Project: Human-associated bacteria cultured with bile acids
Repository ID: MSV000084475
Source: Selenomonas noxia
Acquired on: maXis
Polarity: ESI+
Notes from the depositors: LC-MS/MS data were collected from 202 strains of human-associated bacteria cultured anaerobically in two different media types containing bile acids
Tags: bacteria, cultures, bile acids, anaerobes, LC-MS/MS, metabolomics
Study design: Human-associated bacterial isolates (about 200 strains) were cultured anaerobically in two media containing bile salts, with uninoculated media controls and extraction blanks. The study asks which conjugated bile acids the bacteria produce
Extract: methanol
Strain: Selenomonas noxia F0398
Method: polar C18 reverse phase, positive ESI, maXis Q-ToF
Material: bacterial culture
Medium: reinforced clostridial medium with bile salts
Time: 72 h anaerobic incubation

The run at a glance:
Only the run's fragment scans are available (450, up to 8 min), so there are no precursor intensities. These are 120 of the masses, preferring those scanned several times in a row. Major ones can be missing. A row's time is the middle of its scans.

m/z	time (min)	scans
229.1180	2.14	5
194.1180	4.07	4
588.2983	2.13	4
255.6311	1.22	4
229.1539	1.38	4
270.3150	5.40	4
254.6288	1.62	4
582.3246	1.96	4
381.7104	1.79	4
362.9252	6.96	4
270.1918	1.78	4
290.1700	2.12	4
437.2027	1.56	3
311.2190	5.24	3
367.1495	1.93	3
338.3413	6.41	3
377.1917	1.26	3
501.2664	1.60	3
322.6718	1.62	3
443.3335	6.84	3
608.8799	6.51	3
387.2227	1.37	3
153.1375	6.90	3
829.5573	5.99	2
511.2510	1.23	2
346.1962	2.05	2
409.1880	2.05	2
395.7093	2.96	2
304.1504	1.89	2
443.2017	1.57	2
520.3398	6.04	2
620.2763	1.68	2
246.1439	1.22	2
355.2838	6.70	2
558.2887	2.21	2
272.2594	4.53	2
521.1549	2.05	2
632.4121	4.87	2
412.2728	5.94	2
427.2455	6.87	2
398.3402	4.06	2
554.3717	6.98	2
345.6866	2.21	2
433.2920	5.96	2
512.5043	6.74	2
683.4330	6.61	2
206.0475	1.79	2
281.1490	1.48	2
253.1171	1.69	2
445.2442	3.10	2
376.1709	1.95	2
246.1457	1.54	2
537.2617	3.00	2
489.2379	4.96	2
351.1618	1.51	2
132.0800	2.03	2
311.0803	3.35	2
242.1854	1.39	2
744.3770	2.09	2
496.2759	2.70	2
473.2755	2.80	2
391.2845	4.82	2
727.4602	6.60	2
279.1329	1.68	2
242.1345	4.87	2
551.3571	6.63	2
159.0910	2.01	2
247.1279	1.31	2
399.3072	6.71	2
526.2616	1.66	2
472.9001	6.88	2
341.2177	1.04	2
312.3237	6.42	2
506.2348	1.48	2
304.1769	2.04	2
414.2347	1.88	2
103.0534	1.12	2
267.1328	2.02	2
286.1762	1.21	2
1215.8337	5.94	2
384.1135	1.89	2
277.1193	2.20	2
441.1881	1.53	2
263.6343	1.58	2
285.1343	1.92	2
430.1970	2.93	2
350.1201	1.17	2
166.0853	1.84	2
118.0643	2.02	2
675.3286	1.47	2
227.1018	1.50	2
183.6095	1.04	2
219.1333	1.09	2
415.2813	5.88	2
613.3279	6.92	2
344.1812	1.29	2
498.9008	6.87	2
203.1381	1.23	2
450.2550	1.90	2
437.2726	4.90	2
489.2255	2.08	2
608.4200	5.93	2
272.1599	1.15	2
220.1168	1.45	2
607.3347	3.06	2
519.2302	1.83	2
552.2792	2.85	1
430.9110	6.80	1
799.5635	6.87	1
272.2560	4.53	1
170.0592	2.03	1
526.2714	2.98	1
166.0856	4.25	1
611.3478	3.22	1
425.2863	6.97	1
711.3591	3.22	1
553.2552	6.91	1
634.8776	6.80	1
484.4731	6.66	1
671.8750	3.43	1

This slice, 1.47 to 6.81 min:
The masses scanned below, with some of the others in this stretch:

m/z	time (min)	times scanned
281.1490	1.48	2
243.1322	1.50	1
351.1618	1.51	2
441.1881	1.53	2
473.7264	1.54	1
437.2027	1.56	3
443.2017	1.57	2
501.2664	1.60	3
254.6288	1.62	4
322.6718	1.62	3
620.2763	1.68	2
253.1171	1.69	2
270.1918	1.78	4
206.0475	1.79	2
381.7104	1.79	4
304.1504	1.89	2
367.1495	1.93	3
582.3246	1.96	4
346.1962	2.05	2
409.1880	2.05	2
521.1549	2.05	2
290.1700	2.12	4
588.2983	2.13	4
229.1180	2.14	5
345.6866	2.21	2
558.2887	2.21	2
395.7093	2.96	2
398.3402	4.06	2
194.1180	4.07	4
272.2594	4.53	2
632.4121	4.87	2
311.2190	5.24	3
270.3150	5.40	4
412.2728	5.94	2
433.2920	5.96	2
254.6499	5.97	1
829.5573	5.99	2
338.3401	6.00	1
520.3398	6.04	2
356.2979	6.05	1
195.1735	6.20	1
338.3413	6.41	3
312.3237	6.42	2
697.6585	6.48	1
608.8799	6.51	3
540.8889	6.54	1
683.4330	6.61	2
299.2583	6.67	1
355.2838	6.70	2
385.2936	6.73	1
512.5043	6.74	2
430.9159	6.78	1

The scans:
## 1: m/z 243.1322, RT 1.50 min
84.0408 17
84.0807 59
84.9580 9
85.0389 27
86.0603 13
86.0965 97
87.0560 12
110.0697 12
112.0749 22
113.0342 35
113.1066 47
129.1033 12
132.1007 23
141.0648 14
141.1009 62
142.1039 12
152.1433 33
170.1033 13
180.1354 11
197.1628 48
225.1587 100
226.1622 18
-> Fragments with one fitting formula: 170.1033 C6H12N5O+, 113.1066 C6H13N2+, 113.0342 C4H5N2O2+, 87.0560 C3H7N2O+, 86.0965 C5H12N+, 86.0603 C4H8NO+, 85.0389 C3H5N2O+, 84.0807 C5H10N+. Commonly read as 86.0965 (leucine or isoleucine immonium), 84.0807 (lysine or pipecolate immonium), though other structures fit.

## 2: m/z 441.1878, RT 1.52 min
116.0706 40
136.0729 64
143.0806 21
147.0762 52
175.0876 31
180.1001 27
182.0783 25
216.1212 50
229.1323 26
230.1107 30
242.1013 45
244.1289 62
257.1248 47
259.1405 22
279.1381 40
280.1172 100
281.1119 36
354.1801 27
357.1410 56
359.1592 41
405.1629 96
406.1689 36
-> C20H29N2O9+; most likely C20H28N2O9 as [M+H]+. No structure assigned. A better scan would help confirm this. Confidence 0.85.
Peaks:
  359.1592: C19H23N2O5+
  357.1410: C16H23NO8+•
  354.1801: C17H26N2O6+•
  281.1119: C13H17N2O5+ (C7H12O4 lost)
  280.1172: C14H18NO5+ (C6H11NO4 lost)
  279.1381: C19H19O2+
  257.1248: C12H19NO5+•
  242.1013: C11H16NO5+ (C9H13NO4 lost)
  229.1323: C14H17N2O+
  175.0876: C10H11N2O+
  147.0762: C5H11N2O3+
  143.0806: C6H11N2O2+
  116.0706: C5H10NO2+
Chance of each structure for C20H28N2O9 [M+H]+:
  O=C(CNC(Cc1ccc(O)cc1)C(=O)N1CCCC1C(=O)O)C(O)C(O)C(O)CO (in silico) (6%)
  O=C(O)C1CCCN1C(=O)C(Cc1ccc(O)cc1)NCC1(O)OC(CO)C(O)C1O (in silico) (5%)
  other (89%)

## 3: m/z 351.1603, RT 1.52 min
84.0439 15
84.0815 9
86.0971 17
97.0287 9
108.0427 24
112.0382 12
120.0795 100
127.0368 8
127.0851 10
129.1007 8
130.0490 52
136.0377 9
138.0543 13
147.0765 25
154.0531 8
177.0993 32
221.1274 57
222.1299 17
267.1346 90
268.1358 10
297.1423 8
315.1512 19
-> Fragments with one fitting formula: 147.0765 C5H11N2O3+, 130.0490 C5H8NO3+, 97.0287 C5H5O2+, 86.0971 C5H12N+, 84.0815 C5H10N+, 84.0439 C4H6NO+. Commonly read as 86.0971 (leucine or isoleucine immonium), though other structures fit.

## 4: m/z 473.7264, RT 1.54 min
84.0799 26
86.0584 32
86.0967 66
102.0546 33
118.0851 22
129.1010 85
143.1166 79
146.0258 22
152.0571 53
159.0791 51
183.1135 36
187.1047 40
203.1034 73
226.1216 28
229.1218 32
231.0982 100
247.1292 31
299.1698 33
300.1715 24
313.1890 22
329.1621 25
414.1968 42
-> Fragments with one fitting formula: 102.0546 C4H8NO2+, 86.0967 C5H12N+, 84.0799 C5H10N+. Commonly read as 86.0967 (leucine or isoleucine immonium), 84.0799 (lysine or pipecolate immonium), though other structures fit.

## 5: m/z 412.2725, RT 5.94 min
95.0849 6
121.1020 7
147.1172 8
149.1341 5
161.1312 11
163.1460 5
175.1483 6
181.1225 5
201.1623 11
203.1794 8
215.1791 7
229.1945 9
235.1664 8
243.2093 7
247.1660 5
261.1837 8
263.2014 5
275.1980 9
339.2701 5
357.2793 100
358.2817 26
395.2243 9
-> Fragments with one fitting formula: 147.1172 C11H15+, 121.1020 C9H13+, 95.0849 C7H11+.

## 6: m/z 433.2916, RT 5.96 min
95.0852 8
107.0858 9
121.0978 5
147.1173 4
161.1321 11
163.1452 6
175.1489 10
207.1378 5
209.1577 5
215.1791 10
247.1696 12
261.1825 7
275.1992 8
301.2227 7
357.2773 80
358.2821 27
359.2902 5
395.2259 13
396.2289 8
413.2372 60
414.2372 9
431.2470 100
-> The ion is C24H42NaO5+. Another ion of the same compound would help confirm this. Some main peaks are unassigned, so the spectrum may be mixed.

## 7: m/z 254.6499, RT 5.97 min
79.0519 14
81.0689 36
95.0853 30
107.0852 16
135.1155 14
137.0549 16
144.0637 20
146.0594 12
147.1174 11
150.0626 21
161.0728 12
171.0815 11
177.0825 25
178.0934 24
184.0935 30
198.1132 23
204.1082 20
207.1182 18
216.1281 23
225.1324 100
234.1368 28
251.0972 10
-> Not annotated.

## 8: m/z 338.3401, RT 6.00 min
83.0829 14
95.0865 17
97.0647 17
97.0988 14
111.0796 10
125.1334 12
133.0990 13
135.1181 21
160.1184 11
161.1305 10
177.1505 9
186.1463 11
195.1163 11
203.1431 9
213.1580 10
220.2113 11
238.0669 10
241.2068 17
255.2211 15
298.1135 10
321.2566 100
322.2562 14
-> The ion is C22H44NO+. A better scan would help confirm this. Some main peaks are unassigned, so the spectrum may be mixed.

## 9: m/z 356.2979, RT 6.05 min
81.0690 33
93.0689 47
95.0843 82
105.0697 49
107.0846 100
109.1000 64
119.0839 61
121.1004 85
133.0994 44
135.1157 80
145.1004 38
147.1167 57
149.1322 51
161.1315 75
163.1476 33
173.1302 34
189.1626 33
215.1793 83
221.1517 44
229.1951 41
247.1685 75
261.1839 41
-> Fragments with one fitting formula: 149.1322 C11H17+, 147.1167 C11H15+, 145.1004 C11H13+, 121.1004 C9H13+, 107.0846 C8H11+, 105.0697 C8H9+, 93.0689 C7H9+, 81.0690 C6H9+. Ranked ion formulas (unconfirmed): C21H42NOS+, score 0.19.

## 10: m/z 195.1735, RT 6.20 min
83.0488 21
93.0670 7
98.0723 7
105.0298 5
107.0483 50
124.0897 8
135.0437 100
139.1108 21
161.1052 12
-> C13H23O+; most likely C13H22O as [M+H]+. No structure assigned. Some main peaks are unassigned, so the spectrum may be mixed.

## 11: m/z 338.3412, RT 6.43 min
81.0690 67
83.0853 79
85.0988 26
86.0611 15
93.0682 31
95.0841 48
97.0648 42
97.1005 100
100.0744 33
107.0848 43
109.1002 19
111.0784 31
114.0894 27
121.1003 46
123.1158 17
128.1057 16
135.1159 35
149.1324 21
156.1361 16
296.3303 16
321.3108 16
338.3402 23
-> C22H44NO+; most likely C22H43NO as [M+H]+. No structure assigned. Confidence 0.95. Likely class: Fatty Acyls.
Peaks:
  338.3402: precursor
  296.3303: C20H42N+ (C2H2O lost)
  149.1324: C11H17+
  135.1159: C10H15+
  121.1003: C9H13+
  109.1002: C8H13+
  107.0848: C8H11+
  97.1005: C7H13+
  97.0648: C6H9O+
  83.0853: C6H11+
  81.0690: C6H9+

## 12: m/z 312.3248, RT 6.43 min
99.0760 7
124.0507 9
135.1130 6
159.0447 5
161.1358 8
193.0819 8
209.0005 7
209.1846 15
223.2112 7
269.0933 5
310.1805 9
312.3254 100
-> Best ion formula, uncertain: C20H42NO+. A better scan would help confirm this.

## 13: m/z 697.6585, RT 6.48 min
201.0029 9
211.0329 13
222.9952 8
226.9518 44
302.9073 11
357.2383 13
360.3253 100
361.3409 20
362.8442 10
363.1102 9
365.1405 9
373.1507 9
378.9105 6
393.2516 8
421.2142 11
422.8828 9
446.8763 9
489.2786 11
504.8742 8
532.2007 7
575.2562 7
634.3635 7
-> Appears at about the same time as scan 11, and the two masses fit one molecule, C22H43NO, as [M+H]+ there and [2M+Na]+ here. The ion is then C44H86N2NaO2+.

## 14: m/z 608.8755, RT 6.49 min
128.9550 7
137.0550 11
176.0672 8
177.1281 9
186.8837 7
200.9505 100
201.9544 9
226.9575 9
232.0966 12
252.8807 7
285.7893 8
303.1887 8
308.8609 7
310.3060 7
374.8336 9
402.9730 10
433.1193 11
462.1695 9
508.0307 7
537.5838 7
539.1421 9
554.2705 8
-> Likely inorganic or metal-containing ion. A better scan would help confirm this. Confidence 0.78.

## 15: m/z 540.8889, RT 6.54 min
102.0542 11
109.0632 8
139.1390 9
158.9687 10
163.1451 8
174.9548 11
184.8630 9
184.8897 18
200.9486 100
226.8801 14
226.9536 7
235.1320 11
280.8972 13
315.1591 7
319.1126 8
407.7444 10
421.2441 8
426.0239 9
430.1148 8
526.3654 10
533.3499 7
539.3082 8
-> Likely inorganic or metal-containing ion. A better scan would help confirm this. Confidence 0.77.

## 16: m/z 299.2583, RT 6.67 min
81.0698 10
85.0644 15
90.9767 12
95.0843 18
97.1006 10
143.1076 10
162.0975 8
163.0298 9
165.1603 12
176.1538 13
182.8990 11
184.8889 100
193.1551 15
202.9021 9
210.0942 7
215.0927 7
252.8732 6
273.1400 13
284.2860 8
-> C18H35O3+; most likely C18H34O3 as [M+H]+. No structure assigned. Some main peaks are unassigned, so the spectrum may be mixed.

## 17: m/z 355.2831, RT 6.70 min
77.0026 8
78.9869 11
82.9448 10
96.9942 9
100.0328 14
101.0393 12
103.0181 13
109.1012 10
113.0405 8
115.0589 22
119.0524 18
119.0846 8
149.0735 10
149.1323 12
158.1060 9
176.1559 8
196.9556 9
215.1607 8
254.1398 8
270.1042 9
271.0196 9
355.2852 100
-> Best ion formula, uncertain: C21H39O4+. A better scan would help confirm this.

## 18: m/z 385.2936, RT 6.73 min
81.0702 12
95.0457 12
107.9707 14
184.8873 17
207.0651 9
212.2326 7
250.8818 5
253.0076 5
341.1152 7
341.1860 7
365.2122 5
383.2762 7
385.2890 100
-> Likely siloxane background ion. A better scan would help confirm this. Confidence 0.89.

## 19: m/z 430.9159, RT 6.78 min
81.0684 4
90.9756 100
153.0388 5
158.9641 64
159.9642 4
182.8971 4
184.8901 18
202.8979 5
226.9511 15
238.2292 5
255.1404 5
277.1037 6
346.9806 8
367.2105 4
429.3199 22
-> Likely salt cluster ion. Confidence 0.84.

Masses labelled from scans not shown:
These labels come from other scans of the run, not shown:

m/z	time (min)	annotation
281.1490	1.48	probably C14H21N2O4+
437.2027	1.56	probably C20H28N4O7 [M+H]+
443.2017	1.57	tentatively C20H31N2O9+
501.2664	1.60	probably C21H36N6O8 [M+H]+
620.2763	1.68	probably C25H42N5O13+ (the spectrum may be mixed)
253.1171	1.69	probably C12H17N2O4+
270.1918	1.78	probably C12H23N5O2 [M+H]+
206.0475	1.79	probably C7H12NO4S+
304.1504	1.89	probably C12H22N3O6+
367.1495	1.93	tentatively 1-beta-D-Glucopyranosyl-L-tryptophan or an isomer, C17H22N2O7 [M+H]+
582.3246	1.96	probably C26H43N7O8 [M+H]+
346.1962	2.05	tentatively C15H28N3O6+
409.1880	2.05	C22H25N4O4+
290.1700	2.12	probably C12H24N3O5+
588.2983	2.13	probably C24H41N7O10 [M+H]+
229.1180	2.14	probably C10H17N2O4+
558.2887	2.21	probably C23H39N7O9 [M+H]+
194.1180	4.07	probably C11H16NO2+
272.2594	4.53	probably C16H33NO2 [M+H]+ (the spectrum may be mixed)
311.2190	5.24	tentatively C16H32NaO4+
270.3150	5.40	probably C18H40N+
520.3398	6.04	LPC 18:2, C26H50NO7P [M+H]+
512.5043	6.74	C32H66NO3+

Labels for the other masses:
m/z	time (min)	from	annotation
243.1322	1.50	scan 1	no label
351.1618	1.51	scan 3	no label
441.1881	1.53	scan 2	probably C20H28N2O9 [M+H]+
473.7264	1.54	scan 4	no label
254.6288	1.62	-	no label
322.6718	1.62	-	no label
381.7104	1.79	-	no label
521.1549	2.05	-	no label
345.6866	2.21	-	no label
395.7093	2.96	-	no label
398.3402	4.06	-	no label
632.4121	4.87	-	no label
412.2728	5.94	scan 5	no label
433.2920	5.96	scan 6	probably C24H42NaO5+ (the spectrum may be mixed)
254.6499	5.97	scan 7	no label
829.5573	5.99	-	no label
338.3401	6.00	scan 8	probably C22H44NO+ (the spectrum may be mixed)
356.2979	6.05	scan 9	no label
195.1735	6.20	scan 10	probably C13H22O [M+H]+ (the spectrum may be mixed)
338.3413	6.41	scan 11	probably C22H43NO [M+H]+
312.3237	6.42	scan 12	tentatively C20H42NO+
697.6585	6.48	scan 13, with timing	probably [2M+Na]+ of the molecule that gives 338.3413 (C22H43NO)
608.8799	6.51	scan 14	probably an inorganic or metal-containing ion
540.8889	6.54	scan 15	probably an inorganic or metal-containing ion
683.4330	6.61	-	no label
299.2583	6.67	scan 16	probably C18H34O3 [M+H]+ (the spectrum may be mixed)
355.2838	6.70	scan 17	tentatively C21H39O4+
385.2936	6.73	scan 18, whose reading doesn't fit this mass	no label
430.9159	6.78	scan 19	probably a salt cluster ion

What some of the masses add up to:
- At 6.41 min, 2 masses probably come from one molecule, C22H43NO: 338.3413 [M+H]+ and 697.6585 [2M+Na]+.